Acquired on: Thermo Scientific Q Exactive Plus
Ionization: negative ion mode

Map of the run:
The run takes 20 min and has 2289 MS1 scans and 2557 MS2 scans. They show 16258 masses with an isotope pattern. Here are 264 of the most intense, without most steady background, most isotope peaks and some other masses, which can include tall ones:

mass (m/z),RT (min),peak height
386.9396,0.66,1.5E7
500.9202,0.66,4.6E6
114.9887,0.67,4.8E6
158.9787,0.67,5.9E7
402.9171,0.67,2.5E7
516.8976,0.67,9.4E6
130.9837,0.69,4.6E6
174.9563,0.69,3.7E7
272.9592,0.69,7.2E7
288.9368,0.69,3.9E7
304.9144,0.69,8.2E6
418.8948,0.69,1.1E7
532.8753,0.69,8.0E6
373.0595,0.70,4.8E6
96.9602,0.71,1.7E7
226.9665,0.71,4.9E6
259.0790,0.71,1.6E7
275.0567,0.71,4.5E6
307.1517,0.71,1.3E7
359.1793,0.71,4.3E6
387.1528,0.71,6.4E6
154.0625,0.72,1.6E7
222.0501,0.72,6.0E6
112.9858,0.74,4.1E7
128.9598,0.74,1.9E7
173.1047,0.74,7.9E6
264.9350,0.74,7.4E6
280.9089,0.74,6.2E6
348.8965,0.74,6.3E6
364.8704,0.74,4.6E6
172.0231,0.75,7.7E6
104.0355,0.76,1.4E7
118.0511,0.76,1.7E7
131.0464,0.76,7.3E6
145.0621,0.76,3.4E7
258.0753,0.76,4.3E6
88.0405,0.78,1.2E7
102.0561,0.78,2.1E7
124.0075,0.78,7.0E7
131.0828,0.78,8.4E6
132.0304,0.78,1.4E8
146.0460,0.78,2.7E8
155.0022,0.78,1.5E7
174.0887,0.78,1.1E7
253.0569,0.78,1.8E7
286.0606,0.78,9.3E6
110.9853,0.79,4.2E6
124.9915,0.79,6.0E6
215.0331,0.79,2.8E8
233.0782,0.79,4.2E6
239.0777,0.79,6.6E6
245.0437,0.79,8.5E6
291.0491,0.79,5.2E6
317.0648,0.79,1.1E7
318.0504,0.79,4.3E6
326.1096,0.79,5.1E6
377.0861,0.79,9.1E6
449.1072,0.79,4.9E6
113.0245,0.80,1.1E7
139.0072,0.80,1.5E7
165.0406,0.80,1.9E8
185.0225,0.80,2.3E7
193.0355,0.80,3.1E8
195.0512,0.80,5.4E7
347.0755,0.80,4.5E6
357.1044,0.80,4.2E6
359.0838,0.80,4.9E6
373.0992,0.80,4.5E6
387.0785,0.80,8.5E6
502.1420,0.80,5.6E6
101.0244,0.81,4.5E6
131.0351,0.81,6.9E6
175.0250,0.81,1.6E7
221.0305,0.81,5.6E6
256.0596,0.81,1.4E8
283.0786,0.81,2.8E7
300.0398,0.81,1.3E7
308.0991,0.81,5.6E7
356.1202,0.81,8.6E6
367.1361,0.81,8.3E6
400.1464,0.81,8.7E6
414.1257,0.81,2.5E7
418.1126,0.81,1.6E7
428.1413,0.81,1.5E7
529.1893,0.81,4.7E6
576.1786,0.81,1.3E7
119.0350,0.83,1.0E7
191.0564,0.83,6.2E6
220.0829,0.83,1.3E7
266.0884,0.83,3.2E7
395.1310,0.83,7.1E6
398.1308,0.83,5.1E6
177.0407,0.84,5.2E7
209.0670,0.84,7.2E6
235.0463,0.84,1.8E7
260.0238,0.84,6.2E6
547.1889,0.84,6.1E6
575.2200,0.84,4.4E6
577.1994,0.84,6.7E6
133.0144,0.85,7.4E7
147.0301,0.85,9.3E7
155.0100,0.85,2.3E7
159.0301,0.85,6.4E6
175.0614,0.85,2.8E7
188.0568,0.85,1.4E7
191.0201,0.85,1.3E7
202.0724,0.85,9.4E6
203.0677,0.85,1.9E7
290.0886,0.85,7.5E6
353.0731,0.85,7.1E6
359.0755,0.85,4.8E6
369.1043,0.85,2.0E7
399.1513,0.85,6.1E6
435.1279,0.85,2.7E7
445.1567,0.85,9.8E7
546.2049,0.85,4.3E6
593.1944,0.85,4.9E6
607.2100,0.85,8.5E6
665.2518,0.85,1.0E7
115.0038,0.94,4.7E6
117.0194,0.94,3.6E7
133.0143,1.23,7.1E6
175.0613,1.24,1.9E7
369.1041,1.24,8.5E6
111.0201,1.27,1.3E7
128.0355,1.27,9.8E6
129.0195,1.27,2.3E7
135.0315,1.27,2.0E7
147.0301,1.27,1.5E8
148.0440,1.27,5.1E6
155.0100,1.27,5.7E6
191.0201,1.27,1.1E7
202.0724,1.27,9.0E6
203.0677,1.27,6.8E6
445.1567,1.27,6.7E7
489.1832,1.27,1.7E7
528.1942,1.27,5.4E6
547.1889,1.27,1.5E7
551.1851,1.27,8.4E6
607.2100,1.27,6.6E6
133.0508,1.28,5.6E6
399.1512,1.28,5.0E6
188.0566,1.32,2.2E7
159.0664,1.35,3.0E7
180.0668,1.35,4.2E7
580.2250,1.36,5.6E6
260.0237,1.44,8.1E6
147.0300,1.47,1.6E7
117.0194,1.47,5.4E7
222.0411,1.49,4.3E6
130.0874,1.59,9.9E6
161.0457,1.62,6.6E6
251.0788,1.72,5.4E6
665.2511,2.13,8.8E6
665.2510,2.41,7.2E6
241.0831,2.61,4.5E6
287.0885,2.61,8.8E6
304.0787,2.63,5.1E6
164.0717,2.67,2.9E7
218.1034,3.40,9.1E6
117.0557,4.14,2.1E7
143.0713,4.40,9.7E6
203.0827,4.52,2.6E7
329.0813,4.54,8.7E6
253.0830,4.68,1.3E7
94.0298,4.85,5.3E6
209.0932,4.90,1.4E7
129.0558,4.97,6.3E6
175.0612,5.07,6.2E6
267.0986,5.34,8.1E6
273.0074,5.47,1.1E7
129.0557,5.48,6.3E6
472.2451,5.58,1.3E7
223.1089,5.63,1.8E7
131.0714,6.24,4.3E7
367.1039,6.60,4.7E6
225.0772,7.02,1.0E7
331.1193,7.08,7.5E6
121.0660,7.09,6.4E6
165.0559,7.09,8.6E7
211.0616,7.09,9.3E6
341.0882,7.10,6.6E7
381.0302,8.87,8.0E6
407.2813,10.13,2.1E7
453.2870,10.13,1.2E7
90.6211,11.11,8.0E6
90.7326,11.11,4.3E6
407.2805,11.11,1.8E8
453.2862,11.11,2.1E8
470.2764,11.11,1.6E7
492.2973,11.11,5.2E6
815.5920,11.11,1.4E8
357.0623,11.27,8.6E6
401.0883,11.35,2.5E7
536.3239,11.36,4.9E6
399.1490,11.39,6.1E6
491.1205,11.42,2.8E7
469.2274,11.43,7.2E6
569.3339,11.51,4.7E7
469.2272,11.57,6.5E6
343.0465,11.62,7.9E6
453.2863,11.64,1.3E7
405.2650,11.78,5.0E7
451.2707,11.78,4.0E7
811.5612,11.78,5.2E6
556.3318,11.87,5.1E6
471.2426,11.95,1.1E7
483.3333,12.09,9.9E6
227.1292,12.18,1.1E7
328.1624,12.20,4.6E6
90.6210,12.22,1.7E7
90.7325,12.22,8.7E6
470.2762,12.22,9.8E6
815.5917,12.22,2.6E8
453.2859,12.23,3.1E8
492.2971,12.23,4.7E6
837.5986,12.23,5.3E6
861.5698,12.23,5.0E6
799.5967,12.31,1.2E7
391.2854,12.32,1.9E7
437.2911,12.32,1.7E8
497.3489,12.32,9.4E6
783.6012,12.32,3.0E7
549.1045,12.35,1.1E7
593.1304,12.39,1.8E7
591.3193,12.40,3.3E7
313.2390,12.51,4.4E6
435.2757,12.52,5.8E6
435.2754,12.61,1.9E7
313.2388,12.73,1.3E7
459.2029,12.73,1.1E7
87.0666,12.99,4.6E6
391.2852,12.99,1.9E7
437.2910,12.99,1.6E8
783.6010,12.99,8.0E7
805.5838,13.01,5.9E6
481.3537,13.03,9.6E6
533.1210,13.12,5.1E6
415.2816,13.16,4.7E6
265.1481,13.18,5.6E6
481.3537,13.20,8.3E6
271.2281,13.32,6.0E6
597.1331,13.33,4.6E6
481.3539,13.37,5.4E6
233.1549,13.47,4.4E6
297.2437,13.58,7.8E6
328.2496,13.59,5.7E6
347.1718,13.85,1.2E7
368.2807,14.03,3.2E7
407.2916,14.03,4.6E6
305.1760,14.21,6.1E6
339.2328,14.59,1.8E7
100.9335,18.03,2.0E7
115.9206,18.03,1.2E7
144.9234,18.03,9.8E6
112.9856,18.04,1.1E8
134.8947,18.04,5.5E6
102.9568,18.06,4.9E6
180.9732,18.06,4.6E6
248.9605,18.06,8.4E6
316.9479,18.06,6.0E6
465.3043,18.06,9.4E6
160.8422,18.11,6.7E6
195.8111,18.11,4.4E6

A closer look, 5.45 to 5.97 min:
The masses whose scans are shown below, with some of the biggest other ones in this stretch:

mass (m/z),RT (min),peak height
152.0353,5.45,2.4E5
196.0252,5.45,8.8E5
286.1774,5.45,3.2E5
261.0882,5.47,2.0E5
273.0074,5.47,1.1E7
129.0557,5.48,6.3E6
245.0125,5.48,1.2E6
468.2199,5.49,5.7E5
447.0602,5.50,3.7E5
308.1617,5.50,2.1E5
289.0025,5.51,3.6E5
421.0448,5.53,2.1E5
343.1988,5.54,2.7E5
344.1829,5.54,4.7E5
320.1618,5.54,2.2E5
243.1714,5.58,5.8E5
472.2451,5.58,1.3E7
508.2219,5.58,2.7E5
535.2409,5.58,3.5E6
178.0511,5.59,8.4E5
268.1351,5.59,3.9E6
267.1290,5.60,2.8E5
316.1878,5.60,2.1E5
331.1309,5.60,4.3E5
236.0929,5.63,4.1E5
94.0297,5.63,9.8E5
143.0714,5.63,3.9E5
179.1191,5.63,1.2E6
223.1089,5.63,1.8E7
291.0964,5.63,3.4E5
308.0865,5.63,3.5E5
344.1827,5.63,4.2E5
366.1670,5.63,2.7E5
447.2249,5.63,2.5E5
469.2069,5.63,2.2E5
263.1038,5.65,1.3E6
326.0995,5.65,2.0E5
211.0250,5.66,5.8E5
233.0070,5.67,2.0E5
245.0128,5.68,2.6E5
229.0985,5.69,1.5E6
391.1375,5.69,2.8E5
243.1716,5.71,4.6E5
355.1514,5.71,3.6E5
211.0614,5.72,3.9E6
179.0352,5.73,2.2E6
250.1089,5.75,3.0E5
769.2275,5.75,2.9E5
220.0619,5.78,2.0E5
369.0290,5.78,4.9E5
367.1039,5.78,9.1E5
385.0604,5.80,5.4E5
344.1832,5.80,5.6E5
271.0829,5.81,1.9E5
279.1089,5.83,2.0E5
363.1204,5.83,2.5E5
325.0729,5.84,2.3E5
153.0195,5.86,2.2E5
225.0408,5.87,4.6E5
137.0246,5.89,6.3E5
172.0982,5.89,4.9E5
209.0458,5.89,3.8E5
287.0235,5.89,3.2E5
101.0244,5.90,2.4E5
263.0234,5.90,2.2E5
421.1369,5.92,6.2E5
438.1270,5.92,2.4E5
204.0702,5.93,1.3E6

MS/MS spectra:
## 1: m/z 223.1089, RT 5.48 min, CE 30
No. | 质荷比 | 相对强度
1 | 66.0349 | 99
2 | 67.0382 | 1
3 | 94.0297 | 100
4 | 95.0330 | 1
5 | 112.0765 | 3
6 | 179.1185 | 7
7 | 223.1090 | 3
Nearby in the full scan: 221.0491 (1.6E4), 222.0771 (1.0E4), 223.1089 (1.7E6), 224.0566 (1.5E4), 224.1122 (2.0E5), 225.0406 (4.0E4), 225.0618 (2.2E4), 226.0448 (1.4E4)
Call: The ion is C11H15N2O3-.
Assigned peaks: m/z 223.1090 precursor | m/z 179.1185 C10H15N2O- (CO2 lost) | m/z 94.0297 C5H4NO- | m/z 66.0349 C4H4N-

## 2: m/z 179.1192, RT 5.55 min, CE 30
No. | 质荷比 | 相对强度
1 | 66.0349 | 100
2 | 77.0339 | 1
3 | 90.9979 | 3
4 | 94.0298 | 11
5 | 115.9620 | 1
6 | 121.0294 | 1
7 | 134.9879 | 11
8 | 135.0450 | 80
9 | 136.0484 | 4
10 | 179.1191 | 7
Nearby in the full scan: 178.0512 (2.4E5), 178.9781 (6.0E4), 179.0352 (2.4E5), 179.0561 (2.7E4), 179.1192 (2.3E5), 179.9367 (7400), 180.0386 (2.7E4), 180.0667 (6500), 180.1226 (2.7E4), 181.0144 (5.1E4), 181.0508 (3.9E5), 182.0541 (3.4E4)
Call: Ion C10H15N2O-, likely [M-H]- of C10H16N2O; structure open.
Assigned peaks: m/z 179.1191 precursor | m/z 94.0298 C5H4NO- (C5H11N lost) | m/z 66.0349 C4H4N-

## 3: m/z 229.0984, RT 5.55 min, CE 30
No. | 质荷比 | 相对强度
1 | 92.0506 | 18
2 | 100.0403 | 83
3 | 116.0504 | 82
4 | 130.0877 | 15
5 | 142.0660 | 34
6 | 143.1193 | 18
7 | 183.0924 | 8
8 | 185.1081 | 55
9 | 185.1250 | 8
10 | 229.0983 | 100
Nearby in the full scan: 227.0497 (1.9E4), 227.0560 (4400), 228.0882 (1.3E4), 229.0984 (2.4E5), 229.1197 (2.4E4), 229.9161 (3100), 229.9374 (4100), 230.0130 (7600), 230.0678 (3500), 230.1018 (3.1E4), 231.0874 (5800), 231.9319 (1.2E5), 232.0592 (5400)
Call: [M-H]- of Tetrahydroharman-3-carboxylic acid (C13H14N2O2); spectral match. CC1NC(C(=O)O)Cc2c1[nH]c1ccccc21. (Alkaloids and derivatives / Harmala alkaloids).
Assigned peaks: m/z 229.0983 precursor | m/z 185.1081 C12H13N2- (CO2 lost) | m/z 183.0924 C12H11N2- (CH2O2 lost) | m/z 142.0660 C10H8N- (C3H5NO2 lost) | m/z 116.0504 C8H6N- | m/z 100.0403 C4H6NO2- | m/z 92.0506 C6H6N-

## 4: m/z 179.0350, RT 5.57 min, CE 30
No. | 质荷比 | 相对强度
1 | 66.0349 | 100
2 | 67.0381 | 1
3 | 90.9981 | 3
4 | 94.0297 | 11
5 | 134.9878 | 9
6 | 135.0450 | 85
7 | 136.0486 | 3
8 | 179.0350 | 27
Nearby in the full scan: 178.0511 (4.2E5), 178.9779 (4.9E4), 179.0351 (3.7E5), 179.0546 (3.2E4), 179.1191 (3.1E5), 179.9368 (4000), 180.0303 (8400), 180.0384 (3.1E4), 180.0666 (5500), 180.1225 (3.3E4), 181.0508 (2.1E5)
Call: Ion C9H7O4-, likely [M-H]- of C9H8O4; structure open. The spectrum may be mixed.

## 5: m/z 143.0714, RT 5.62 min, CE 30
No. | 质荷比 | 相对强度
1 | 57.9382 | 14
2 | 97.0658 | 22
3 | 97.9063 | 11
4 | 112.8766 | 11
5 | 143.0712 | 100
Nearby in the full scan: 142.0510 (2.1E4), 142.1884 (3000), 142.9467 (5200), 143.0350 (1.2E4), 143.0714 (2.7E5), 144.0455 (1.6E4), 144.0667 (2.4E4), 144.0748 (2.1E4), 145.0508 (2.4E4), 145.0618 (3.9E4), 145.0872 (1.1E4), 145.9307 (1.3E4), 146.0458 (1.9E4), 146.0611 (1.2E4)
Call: The ion is C7H11O3-.

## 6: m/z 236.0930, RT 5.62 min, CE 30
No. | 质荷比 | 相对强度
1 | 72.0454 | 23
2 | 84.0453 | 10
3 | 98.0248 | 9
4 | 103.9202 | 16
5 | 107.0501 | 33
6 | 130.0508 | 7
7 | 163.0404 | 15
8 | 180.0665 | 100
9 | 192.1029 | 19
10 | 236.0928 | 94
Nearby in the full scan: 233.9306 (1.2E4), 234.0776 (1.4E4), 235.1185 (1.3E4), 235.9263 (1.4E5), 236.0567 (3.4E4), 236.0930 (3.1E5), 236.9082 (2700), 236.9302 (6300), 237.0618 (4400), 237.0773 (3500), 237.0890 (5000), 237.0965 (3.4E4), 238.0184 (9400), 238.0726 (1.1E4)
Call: [M-H]- of C12H15NO4, probably 3-(4-hydroxyphenyl)-2-(propanoylamino)propanoic acid, CCC(=O)NC(Cc1ccc(O)cc1)C(=O)O. Likely class: Carboxylic acids and derivatives.
Possible structures for C12H15NO4 [M-H]- (probability): 3-(4-hydroxyphenyl)-2-(propanoylamino)propanoic acid, CCC(=O)NC(Cc1ccc(O)cc1)C(=O)O 0.78 | not listed 0.22
Assigned peaks: m/z 236.0928 precursor | m/z 192.1029 C11H14NO2- (CO2 lost) | m/z 180.0665 C9H10NO3- (*NC(Cc1ccc(O)cc1)C(=O)O) | m/z 163.0404 C9H7O3- (*C(Cc1ccc(O)cc1)C(=O)O) | m/z 130.0508 C5H8NO3- (*C(NC(=O)CC)C(=O)O) | m/z 107.0501 C7H7O- (*Cc1ccc(O)cc1) | m/z 98.0248 C4H4NO2- | m/z 84.0453 C4H6NO- | m/z 72.0454 C3H6NO-

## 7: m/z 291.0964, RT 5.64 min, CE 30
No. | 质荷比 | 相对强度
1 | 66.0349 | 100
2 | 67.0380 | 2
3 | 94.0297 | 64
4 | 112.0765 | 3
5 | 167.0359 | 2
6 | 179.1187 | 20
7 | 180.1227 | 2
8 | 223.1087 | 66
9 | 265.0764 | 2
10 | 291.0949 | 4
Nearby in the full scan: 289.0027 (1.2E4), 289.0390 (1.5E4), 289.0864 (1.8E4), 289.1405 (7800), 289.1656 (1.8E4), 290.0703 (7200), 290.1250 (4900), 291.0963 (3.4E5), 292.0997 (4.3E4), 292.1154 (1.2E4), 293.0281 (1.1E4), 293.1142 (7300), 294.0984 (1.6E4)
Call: Appears at about the same time as scan 1, and the two masses fit one molecule, C11H16N2O3, as [M-H]- there and [M-H+HCOONa]- here. The ion is then C12H16N2NaO5-.
Assigned peaks: m/z 291.0949 precursor | m/z 223.1087 C11H15N2O3- (CHNaO2 lost) | m/z 179.1187 C10H15N2O- | m/z 94.0297 C5H4NO- | m/z 66.0349 C4H4N-

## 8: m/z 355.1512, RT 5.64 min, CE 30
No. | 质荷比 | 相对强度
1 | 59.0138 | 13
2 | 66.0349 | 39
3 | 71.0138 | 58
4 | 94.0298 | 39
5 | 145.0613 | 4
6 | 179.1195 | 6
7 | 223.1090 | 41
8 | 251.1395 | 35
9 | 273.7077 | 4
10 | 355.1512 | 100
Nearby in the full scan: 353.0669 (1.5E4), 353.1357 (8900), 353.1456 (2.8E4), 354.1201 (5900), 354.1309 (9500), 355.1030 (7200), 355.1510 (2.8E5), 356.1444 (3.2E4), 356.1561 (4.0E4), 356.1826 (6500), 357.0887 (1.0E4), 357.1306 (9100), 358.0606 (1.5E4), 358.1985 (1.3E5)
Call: Neutral losses: C5H8O4 to 223.1090, C6H8O6 to 179.1195. Tentative formulas, best first: C16H23N2O7-, score 0.88. If right, neutral C16H24N2O7, [M-H]-. If C16H23N2O7-: peaks explained: 251.1395 C13H19N2O3-, 223.1090 C11H15N2O3-, 179.1195 C10H15N2O-, 145.0613 C5H9N2O3-, 94.0298 C5H4NO-, 71.0138 C3H3O2-, 66.0349 C4H4N-, 59.0138 C2H3O2-.

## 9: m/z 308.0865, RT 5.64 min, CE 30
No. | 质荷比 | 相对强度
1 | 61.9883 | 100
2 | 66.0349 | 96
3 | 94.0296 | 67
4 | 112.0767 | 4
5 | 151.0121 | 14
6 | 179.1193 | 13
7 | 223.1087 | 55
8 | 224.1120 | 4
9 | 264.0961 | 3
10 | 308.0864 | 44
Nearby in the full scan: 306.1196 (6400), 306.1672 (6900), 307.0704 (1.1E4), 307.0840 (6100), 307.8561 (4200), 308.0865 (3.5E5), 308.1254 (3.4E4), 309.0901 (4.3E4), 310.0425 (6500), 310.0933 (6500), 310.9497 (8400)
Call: Unknown.

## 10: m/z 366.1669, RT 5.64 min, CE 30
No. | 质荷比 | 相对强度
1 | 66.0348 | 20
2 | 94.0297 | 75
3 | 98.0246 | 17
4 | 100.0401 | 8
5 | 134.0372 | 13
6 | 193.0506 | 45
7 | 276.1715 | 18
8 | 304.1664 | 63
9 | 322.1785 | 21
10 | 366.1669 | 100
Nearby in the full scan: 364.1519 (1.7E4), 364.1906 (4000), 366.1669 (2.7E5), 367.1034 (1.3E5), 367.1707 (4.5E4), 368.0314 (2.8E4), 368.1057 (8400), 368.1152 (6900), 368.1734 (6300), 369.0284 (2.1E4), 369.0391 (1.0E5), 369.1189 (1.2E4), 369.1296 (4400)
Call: Best ion formula, uncertain: C17H24N3O6-.
Assigned peaks: m/z 366.1669 precursor | m/z 322.1785 C16H24N3O4- (CO2 lost) | m/z 304.1664 C16H22N3O3- (CH2O3 lost) | m/z 276.1715 C15H22N3O2- (C2H2O4 lost) | m/z 193.0506 C10H9O4- | m/z 134.0372 C8H6O2-• | m/z 100.0401 C4H6NO2- | m/z 98.0246 C4H4NO2- | m/z 94.0297 C5H4NO- | m/z 66.0348 C4H4N-

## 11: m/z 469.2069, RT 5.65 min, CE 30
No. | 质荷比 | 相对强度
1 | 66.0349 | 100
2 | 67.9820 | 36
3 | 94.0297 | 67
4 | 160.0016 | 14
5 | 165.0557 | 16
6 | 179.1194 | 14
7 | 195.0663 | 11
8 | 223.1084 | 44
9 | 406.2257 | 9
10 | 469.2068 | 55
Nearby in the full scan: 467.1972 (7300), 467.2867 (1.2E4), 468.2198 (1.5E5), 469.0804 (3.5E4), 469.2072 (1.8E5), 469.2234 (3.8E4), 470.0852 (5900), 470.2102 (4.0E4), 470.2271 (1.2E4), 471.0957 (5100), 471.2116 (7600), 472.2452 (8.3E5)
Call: Comes out with scan 7, and the two masses fit one molecule, C11H16N2O3, as [M-H+HCOONa]- there and [2M+Na-2H]- here. Without that clue: Unassigned.

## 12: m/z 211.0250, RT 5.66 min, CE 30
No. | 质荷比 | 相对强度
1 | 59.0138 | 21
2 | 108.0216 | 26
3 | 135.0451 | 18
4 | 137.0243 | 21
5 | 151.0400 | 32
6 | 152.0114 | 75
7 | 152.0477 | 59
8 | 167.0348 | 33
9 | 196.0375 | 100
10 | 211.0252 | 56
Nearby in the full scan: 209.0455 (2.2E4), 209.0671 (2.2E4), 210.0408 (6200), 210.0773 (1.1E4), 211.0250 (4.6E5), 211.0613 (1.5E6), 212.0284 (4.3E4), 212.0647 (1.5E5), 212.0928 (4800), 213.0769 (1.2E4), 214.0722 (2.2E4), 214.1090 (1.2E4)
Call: The ion is C9H7O6-. Likely class: Benzene and substituted derivatives. The spectrum may be mixed.
Assigned peaks: m/z 211.0252 precursor | m/z 167.0348 C8H7O4- (CO2 lost) | m/z 152.0114 C7H4O4-• | m/z 137.0243 C7H5O3- (C2H2O3 lost) | m/z 108.0216 C6H4O2-• | m/z 59.0138 C2H3O2-

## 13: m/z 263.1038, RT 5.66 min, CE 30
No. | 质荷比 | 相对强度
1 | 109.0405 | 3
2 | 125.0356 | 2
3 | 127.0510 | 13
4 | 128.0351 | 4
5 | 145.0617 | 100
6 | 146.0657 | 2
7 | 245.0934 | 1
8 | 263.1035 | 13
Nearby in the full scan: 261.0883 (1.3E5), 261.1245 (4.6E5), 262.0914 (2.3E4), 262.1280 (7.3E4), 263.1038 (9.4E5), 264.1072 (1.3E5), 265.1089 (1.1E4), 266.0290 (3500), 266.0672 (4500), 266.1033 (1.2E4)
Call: [M-H]-, C13H16N2O4, NC(=O)CCC(NC(=O)Cc1ccccc1)C(=O)O, Phenylacetylglutamine [level 2]. Compound class: Organic acids and derivatives > Carboxylic acids and derivatives.
Assigned peaks: m/z 263.1035 precursor | m/z 245.0934 C13H13N2O3- (H2O lost) | m/z 145.0617 C5H9N2O3- (*NC(CCC(N)=O)C(=O)O) | m/z 128.0351 C5H6NO3- (*C(CCC(N)=O)C(=O)O) | m/z 127.0510 C5H7N2O2- | m/z 125.0356 C5H5N2O2- | m/z 109.0405 C5H5N2O-

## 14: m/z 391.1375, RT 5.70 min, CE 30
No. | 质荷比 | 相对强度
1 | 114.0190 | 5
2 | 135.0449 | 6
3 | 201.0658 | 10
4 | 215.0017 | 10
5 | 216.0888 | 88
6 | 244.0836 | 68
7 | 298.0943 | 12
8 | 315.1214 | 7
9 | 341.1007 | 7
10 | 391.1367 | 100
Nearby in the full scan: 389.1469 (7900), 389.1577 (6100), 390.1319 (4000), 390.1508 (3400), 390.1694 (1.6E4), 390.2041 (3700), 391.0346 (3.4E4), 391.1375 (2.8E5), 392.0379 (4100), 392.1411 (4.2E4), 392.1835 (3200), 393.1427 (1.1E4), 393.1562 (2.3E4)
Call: [M-H]- of C16H20N6O6, probably COC(=O)NC(C(=O)OC)C(O)Cc1c(C)nc2n(C)c3nc[nH]c3c(=O)n12. Likely class: Carboxylic acids and derivatives.
Possible structures for C16H20N6O6 [M-H]- (probability): COC(=O)NC(C(=O)OC)C(O)Cc1c(C)nc2n(C)c3nc[nH]c3c(=O)n12 0.73 | not listed 0.27
Assigned peaks: m/z 391.1367 precursor | m/z 341.1007 C15H13N6O4- | m/z 315.1214 C14H15N6O3- (C2H4O3 lost) | m/z 298.0943 C14H12N5O3- (C2H7NO3 lost) | m/z 216.0888 C10H10N5O- (*Cc1c(C)nc2n(C)c3nc[nH]c3c(=O)n12) | m/z 201.0658 C9H7N5O-• | m/z 135.0449 C8H7O2- | m/z 114.0190 C4H4NO3-

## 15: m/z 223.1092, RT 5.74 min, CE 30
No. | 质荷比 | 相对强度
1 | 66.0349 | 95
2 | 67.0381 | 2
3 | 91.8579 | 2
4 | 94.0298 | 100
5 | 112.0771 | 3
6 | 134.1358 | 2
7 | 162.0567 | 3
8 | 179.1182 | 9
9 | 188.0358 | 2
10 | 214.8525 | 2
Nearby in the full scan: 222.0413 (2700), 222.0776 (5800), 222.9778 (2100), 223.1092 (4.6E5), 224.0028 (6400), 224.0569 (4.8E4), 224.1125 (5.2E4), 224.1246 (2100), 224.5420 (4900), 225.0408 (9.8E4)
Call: Appears at about the same time as scan 7, and the two masses fit one molecule, C11H16N2O3, as [M-H+HCOONa]- there and [M-H]- here. So this ion is probably C11H15N2O3-.
Possible structures for C11H16N2O3 [M-H]- (probability): 2-amino-6-(2-formylpyrrol-1-yl)hexanoic acid, NC(CCCCn1cccc1C=O)C(=O)O 0.11 | not listed 0.89
Assigned peaks: m/z 179.1182 C10H15N2O- (CO2 lost) | m/z 94.0298 C5H4NO- | m/z 66.0349 C4H4N-

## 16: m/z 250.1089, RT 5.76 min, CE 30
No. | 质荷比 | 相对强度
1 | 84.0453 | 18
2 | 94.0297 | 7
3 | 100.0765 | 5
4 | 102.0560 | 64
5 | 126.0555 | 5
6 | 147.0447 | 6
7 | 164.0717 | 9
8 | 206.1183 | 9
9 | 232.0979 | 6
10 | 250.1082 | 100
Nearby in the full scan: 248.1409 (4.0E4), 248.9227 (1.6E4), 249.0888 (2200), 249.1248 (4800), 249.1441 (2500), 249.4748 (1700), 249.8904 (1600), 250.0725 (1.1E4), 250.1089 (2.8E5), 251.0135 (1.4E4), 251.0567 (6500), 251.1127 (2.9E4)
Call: Ion C13H16NO4-, likely [M-H]- of C13H17NO4; structure open. Likely class: Carboxylic acids and derivatives.
Possible structures for C13H17NO4 [M-H]- (probability): O=C(O)CCCNC(=O)CCc1ccc(O)cc1 (in silico) 0.20 | not listed 0.80
Assigned peaks: m/z 250.1082 precursor | m/z 232.0979 C13H14NO3- (H2O lost) | m/z 206.1183 C12H16NO2- (CO2 lost) | m/z 164.0717 C9H10NO2- (C4H6O2 lost) | m/z 147.0447 C9H7O2- | m/z 126.0555 C6H8NO2- | m/z 102.0560 C4H8NO2- | m/z 100.0765 C5H10NO- | m/z 94.0297 C5H4NO- | m/z 84.0453 C4H6NO-

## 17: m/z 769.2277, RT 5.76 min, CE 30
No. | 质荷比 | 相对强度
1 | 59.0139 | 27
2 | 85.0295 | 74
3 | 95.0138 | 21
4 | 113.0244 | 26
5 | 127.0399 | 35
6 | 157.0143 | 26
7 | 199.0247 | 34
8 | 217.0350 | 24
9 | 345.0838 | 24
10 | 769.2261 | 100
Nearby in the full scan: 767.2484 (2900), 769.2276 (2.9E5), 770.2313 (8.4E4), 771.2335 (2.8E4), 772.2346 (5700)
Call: Unknown.

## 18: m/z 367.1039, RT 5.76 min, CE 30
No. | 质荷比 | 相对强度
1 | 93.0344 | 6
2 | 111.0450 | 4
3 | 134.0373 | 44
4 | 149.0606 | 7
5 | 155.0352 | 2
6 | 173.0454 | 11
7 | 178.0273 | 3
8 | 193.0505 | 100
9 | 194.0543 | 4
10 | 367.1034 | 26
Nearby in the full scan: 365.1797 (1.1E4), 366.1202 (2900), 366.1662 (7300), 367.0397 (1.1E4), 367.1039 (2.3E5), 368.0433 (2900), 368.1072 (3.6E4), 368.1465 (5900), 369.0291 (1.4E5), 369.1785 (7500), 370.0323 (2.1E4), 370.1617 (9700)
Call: 3-O-Feruloylquinic acid, C17H20O9, [M-H]-, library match (level 2). SMILES COc1cc(C=CC(=O)OC2CC(O)(C(=O)O)CC(O)C2O)ccc1O Regioisomers cannot be ruled out by MS2. Compound class: Organic oxygen compounds > Organooxygen compounds.
Assigned peaks: m/z 367.1034 precursor | m/z 193.0505 C10H9O4- (*OC(=O)C=Cc1ccc(O)c(OC)c1) | m/z 173.0454 C7H9O5- (*C1CC(O)(C(=O)O)CC(O)C1O) | m/z 155.0352 C7H7O4- | m/z 149.0606 C9H9O2- (*C=Cc1ccc(O)c(OC)c1) | m/z 134.0373 C8H6O2-• | m/z 111.0450 C6H7O2- | m/z 93.0344 C6H5O-

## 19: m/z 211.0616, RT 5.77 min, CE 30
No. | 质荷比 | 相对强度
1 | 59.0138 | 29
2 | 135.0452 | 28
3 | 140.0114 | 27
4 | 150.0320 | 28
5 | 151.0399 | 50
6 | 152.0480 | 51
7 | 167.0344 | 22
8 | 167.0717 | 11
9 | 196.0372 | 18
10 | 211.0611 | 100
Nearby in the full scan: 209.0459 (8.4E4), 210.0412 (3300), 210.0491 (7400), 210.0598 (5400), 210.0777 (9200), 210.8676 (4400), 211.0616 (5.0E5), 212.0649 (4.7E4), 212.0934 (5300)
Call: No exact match. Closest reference: 4Hydroxy3MEthoxyPhenylPropionic acid, COc1cc(CCC(=O)O)ccc1O ([M-H]- 195.0663), shifted by +15.9949 (+O). Ion C10H11O5-, neutral C10H12O5. Treat the relationship as a lead only.
Assigned peaks: m/z 211.0611 precursor | m/z 167.0717 C9H11O3- (CO2 lost) | m/z 167.0344 C8H7O4- (C2H4O lost) | m/z 152.0480 C8H8O3-• | m/z 151.0399 C8H7O3- (C2H4O2 lost) | m/z 150.0320 C8H6O3-• | m/z 140.0114 C6H4O4-• | m/z 135.0452 C8H7O2- (C2H4O3 lost) | m/z 59.0138 C2H3O2-

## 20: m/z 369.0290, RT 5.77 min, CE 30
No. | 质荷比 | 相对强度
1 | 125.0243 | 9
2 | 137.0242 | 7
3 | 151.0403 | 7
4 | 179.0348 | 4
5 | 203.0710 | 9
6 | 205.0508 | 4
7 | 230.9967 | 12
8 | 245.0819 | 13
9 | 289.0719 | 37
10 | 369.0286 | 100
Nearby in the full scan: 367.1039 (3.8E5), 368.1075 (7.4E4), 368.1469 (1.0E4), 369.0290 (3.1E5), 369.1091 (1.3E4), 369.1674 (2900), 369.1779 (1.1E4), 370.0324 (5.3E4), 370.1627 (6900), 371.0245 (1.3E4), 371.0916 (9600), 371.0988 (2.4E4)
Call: [M-H]- of C15H14O9S; a weak lead is Catechin 3'-sulfate, O=S(=O)(O)Oc1cc(C2Oc3cc(O)cc(O)c3CC2O)ccc1O or something close to it. Likely class: Flavonoids.
Assigned peaks: m/z 369.0286 precursor | m/z 289.0719 C15H13O6- (SO3 lost) | m/z 245.0819 C14H13O4- | m/z 230.9967 C8H7O6S- | m/z 205.0508 C11H9O4- | m/z 203.0710 C12H11O3- | m/z 179.0348 C9H7O4- | m/z 151.0403 C8H7O3- | m/z 137.0242 C7H5O3- | m/z 125.0243 C6H5O3-

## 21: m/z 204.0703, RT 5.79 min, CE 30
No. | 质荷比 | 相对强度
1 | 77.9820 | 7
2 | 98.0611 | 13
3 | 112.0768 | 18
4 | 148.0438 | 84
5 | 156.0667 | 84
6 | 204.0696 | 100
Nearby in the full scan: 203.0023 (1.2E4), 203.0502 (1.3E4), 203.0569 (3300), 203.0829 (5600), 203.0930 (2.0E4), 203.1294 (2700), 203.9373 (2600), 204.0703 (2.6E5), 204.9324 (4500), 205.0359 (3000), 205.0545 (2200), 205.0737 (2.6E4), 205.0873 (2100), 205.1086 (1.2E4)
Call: The ion is C8H14NO3S-. Likely class: Carboxylic acids and derivatives.
Assigned peaks: m/z 204.0696 precursor | m/z 156.0667 C7H10NO3- (CH4S lost) | m/z 148.0438 C5H10NO2S- (C3H4O lost) | m/z 112.0768 C6H10NO- (C2H4O2S lost) | m/z 98.0611 C5H8NO-

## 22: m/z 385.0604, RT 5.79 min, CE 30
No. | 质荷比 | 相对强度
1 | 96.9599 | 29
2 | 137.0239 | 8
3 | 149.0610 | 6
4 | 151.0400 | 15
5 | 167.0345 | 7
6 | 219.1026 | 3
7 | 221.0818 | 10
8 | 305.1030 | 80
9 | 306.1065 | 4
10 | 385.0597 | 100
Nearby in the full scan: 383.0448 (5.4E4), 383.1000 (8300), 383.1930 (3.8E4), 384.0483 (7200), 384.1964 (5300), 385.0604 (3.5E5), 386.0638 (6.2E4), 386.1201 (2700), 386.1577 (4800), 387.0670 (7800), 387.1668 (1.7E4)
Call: Ion C16H17O9S-, likely [M-H]- of C16H18O9S; structure open.
Assigned peaks: m/z 385.0597 precursor | m/z 305.1030 C16H17O6- (SO3 lost) | m/z 221.0818 C12H13O4- | m/z 219.1026 C13H15O3- | m/z 167.0345 C8H7O4- | m/z 151.0400 C8H7O3- | m/z 149.0610 C9H9O2- | m/z 137.0239 C7H5O3- | m/z 96.9599 HO4S-

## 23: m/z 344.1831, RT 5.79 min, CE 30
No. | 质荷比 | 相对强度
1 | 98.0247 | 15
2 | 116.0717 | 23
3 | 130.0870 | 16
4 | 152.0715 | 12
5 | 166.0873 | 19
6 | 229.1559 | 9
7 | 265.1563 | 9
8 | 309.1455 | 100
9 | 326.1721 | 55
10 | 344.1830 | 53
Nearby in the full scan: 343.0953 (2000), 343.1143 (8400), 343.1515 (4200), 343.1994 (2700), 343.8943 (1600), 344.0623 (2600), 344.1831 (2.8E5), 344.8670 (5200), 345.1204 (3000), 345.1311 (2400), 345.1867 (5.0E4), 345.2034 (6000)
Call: [M-H]- of C15H27N3O6; a weak lead is Asp-Leu-Val, CC(C)CC(NC(=O)C(N)CC(=O)O)C(=O)NC(C(=O)O)C(C)C or something close to it. Likely class: Polypeptides.
Possible structures for C15H27N3O6 [M-H]- (probability): Asp-Leu-Val, CC(C)CC(NC(=O)C(N)CC(=O)O)C(=O)NC(C(=O)O)C(C)C 0.08 | Asp-Val-Ile, CCC(C)C(NC(=O)C(NC(=O)C(N)CC(=O)O)C(C)C)C(=O)O 0.07 | Asp-Val-Leu, CC(C)CC(NC(=O)C(NC(=O)C(N)CC(=O)O)C(C)C)C(=O)O 0.06 | Asp-Ile-Val, CCC(C)C(NC(=O)C(N)CC(=O)O)C(=O)NC(C(=O)O)C(C)C 0.04 | not listed 0.75
Assigned peaks: m/z 344.1830 precursor | m/z 326.1721 C15H24N3O5- (H2O lost) | m/z 309.1455 C15H21N2O5- (H2O + NH3 lost) | m/z 265.1563 C14H21N2O3- (CH5NO3 lost) | m/z 229.1559 C11H21N2O3- | m/z 166.0873 C9H12NO2- | m/z 152.0715 C8H10NO2- | m/z 130.0870 C6H12NO2- | m/z 116.0717 C5H10NO2- | m/z 98.0247 C4H4NO2-

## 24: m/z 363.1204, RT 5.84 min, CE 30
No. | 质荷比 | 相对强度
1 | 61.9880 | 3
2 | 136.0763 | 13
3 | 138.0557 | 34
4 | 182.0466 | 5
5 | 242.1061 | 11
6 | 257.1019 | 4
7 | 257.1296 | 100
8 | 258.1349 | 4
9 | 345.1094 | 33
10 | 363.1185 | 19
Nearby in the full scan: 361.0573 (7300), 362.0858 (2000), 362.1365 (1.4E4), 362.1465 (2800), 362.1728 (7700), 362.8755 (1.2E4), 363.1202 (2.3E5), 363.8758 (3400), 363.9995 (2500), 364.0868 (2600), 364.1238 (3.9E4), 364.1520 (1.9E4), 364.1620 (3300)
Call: Best ion formula, uncertain: C17H19N2O7-.
Assigned peaks: m/z 363.1185 precursor | m/z 345.1094 C17H17N2O6- (H2O lost) | m/z 257.1296 C15H17N2O2- | m/z 242.1061 C14H14N2O2-• | m/z 182.0466 C8H8NO4- | m/z 138.0557 C7H8NO2- | m/z 136.0763 C8H10NO-

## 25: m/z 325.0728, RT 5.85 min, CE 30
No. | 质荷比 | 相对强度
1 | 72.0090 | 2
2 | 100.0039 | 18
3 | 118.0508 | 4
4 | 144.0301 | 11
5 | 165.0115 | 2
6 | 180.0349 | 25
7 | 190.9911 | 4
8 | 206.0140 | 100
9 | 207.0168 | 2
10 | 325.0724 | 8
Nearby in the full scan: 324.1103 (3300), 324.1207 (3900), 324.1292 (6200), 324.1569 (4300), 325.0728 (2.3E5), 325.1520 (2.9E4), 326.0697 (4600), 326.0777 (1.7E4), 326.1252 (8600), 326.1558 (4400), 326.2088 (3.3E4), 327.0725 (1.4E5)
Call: [M-H]- of C11H14N6O4S; a weak lead is CSc1nc(NC(=O)NC(C(=O)O)C(C)O)c2[nH]cnc2n1 or something close to it. Likely class: Carboxylic acids and derivatives.
Possible structures for C11H14N6O4S [M-H]- (probability): CSc1nc(NC(=O)NC(C(=O)O)C(C)O)c2[nH]cnc2n1 0.40 | not listed 0.60
Assigned peaks: m/z 325.0724 precursor | m/z 206.0140 C7H4N5OS- | m/z 180.0349 C6H6N5S- | m/z 144.0301 C5H6NO4- | m/z 118.0508 C4H8NO3- | m/z 100.0039 C3H2NO3-

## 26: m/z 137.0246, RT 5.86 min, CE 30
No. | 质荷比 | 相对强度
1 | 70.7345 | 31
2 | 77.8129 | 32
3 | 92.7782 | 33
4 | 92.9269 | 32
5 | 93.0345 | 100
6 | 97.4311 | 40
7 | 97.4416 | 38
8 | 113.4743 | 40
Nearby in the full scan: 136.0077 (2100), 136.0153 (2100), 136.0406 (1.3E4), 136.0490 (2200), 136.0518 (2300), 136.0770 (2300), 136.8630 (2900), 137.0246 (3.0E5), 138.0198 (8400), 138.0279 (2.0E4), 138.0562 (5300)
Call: The ion is C7H5O3-. A better scan would help confirm this. Some main peaks are unassigned, so the spectrum may be mixed.

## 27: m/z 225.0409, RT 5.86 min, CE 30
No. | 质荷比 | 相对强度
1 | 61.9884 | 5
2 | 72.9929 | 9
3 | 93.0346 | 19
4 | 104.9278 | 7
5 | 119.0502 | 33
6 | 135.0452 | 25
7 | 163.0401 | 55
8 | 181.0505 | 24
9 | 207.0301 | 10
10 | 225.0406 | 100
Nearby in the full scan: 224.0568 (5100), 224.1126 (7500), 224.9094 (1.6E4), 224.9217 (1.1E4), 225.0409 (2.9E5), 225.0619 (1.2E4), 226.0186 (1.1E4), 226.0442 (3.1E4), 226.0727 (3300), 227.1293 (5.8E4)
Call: The ion is C10H9O6-.
Assigned peaks: m/z 225.0406 precursor | m/z 207.0301 C10H7O5- (H2O lost) | m/z 181.0505 C9H9O4- (CO2 lost) | m/z 163.0401 C9H7O3- (CH2O3 lost) | m/z 135.0452 C8H7O2- (C2H2O4 lost) | m/z 119.0502 C8H7O- | m/z 93.0346 C6H5O- | m/z 72.9929 C2HO3-

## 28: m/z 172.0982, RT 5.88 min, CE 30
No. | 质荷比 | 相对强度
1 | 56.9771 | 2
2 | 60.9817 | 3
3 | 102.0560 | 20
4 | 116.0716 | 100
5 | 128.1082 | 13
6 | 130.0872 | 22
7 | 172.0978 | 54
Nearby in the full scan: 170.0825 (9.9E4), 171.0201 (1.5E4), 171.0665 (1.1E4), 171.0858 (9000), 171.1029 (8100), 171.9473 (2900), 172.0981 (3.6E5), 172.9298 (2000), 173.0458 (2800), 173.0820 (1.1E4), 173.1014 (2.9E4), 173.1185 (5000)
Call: Ion C8H14NO3-, likely [M-H]- of C8H15NO3; structure open. Likely class: Carboxylic acids and derivatives.
Possible structures for C8H15NO3 [M-H]- (probability): 3-methyl-2-(propanoylamino)butanoic acid, CCC(=O)NC(C(=O)O)C(C)C 0.33 | not listed 0.67
Assigned peaks: m/z 172.0978 precursor | m/z 130.0872 C6H12NO2- (C2H2O lost) | m/z 128.1082 C7H14NO- (CO2 lost) | m/z 116.0716 C5H10NO2- (C3H4O lost) | m/z 102.0560 C4H8NO2- (C4H6O lost)

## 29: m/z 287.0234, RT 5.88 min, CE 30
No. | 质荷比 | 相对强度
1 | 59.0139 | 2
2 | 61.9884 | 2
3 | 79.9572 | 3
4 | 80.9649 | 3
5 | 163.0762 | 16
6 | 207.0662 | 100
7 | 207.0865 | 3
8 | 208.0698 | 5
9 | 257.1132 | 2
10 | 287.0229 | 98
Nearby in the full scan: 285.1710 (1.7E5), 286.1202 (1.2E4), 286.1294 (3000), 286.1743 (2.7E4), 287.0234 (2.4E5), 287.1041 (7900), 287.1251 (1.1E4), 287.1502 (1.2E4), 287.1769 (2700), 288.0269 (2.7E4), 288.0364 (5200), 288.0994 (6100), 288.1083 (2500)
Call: Ion C11H11O7S-, likely [M-H]- of C11H12O7S; structure open.
Possible structures for C11H12O7S [M-H]- (probability): O=C1CCC(Cc2ccc(OS(=O)(=O)O)c(O)c2)O1 0.22 | O=C1CCC(Cc2ccc(O)c(OS(=O)(=O)O)c2)O1 0.12 | not listed 0.66
Assigned peaks: m/z 287.0229 precursor | m/z 207.0662 C11H11O4- (SO3 lost) | m/z 163.0762 C10H11O2-

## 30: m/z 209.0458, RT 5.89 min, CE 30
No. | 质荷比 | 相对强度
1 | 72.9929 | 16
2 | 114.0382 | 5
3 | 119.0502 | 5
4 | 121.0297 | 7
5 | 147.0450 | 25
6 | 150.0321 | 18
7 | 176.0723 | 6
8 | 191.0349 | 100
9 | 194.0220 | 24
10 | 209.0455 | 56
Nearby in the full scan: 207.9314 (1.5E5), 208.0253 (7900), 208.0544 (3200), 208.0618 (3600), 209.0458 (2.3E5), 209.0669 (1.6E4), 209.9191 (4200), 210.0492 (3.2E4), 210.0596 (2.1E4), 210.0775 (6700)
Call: The ion is C10H9O5-.
Assigned peaks: m/z 209.0455 precursor | m/z 194.0220 C9H6O5-• | m/z 191.0349 C10H7O4- (H2O lost) | m/z 150.0321 C8H6O3-• | m/z 147.0450 C9H7O2- (CH2O3 lost) | m/z 121.0297 C7H5O2- (C3H4O3 lost) | m/z 119.0502 C8H7O- (C2H2O4 lost) | m/z 72.9929 C2HO3-

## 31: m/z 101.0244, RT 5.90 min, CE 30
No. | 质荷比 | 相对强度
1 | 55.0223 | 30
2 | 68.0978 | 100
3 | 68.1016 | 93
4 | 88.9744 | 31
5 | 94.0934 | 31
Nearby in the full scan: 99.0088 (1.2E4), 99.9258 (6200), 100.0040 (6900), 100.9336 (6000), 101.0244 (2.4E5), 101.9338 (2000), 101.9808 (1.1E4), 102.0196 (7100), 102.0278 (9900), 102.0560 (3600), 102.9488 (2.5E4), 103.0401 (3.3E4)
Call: Best ion formula, uncertain: C4H5O3-. Some main peaks are unassigned, so the spectrum may be mixed.

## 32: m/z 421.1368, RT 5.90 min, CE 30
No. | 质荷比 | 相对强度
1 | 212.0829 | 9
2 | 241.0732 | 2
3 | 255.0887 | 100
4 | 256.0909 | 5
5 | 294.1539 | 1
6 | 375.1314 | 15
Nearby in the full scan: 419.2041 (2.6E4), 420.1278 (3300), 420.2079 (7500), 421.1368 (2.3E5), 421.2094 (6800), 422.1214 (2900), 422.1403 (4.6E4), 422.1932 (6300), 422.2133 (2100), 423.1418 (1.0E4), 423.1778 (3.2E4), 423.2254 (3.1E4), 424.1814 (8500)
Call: The ion is C18H21N4O8-. Likely class: Pteridines and derivatives.
Assigned peaks: m/z 375.1314 C17H19N4O6- (CH2O2 lost) | m/z 255.0887 C13H11N4O2- | m/z 212.0829 C12H10N3O-

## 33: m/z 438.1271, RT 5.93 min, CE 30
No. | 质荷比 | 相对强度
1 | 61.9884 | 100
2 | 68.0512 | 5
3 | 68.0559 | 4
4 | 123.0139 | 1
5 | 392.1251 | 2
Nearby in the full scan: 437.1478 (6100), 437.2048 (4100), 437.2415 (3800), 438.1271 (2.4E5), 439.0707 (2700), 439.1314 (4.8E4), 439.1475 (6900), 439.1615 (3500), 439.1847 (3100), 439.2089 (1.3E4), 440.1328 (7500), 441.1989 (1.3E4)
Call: Tentative formulas, best first: C16H24NO13-, score 0.52.

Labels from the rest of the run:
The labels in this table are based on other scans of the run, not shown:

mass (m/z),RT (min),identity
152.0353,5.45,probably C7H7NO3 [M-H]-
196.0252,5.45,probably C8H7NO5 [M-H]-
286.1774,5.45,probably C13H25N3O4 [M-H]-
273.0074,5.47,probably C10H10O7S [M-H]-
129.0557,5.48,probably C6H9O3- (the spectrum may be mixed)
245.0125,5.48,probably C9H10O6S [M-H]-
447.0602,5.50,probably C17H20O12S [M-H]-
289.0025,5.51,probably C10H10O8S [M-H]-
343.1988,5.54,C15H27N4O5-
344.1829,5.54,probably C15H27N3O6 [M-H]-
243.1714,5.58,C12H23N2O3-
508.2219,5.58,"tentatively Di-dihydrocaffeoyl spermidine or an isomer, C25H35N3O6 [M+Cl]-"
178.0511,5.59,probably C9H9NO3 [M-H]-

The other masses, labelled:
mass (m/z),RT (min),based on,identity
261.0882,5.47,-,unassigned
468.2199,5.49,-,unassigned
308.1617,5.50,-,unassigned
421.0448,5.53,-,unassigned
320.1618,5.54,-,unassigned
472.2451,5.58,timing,probably [M-H]- of the molecule that gives 508.2219 (tentatively Di-dihydrocaffeoyl spermidine or an isomer)
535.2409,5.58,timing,probably [M+NO3]- of the molecule that gives 508.2219 (tentatively Di-dihydrocaffeoyl spermidine or an isomer)
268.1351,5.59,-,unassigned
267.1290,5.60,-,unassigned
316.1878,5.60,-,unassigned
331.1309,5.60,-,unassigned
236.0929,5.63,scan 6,"likely 3-(4-hydroxyphenyl)-2-(propanoylamino)propanoic acid, C12H15NO4 [M-H]-"
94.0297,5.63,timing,probably an in-source fragment of the molecule that gives 223.1089 (C11H16N2O3)
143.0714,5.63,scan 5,probably C7H11O3-
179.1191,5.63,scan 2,probably C10H16N2O [M-H]-
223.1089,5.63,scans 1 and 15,probably C11H16N2O3 [M-H]-
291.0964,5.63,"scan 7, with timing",probably [M-H+HCOONa]- of the molecule that gives 223.1089 (C11H16N2O3)
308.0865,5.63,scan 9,unassigned
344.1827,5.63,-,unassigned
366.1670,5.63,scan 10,tentatively C17H24N3O6-
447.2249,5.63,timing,probably [2M-H]- of the molecule that gives 223.1089 (C11H16N2O3)
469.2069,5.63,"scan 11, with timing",probably [2M+Na-2H]- of the molecule that gives 223.1089 (C11H16N2O3)
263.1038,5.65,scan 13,"putatively Phenylacetylglutamine, C13H16N2O4 [M-H]-"
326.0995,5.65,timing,probably [M+NO3]- of the molecule that gives 263.1038 (putatively Phenylacetylglutamine)
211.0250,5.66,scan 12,C9H7O6- (the spectrum may be mixed)
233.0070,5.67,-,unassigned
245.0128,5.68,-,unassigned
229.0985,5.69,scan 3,"putatively Tetrahydroharman-3-carboxylic acid, C13H14N2O2 [M-H]-"
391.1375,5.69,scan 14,"likely COC(=O)NC(C(=O)OC)C(O)Cc1c(C)nc2n(C)c3nc[nH]c3c(=O)n12, C16H20N6O6 [M-H]-"
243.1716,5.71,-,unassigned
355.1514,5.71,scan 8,unassigned
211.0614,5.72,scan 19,probably C10H12O5 [M-H]-
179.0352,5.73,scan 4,probably C9H8O4 [M-H]- (the spectrum may be mixed)
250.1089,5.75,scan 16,probably C13H17NO4 [M-H]-
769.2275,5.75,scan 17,unassigned
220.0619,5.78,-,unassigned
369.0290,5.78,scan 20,"tentatively Catechin 3'-sulfate or an isomer, C15H14O9S [M-H]-"
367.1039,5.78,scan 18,"putatively 3-O-Feruloylquinic acid, C17H20O9 [M-H]-"
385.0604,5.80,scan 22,probably C16H18O9S [M-H]-
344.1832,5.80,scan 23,"tentatively Asp-Leu-Val or an isomer, C15H27N3O6 [M-H]-"
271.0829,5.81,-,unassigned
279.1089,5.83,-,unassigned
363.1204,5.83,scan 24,tentatively C17H19N2O7-
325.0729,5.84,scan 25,"tentatively CSc1nc(NC(=O)NC(C(=O)O)C(C)O)c2[nH]cnc2n1 or an isomer, C11H14N6O4S [M-H]-"
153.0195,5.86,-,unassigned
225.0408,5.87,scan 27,C10H9O6-
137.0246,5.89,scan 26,probably C7H5O3- (the spectrum may be mixed)
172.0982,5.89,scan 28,probably C8H15NO3 [M-H]-
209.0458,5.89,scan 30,C10H9O5-
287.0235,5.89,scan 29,probably C11H12O7S [M-H]-
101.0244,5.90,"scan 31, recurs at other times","tentatively C4H5O3- (the spectrum may be mixed) (perhaps background, or a peak's tail)"
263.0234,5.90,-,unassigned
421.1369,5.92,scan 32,C18H21N4O8-
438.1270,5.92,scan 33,unassigned
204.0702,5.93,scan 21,C8H14NO3S-

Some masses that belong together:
- At 5.58 min, 3 masses probably come from one molecule, tentatively Di-dihydrocaffeoyl spermidine or an isomer (C25H35N3O6): 508.2219 [M+Cl]-, 472.2451 [M-H]- and 535.2409 [M+NO3]-.
- At 5.63 min, 5 masses probably come from one molecule, C11H16N2O3: 223.1089 [M-H]-, 291.0964 [M-H+HCOONa]-, 447.2249 [2M-H]-, 469.2069 [2M+Na-2H]- and 94.0297 fragment.
- At 5.65 min, 2 masses probably come from one molecule, putatively Phenylacetylglutamine (C13H16N2O4): 263.1038 [M-H]- and 326.0995 [M+NO3]-.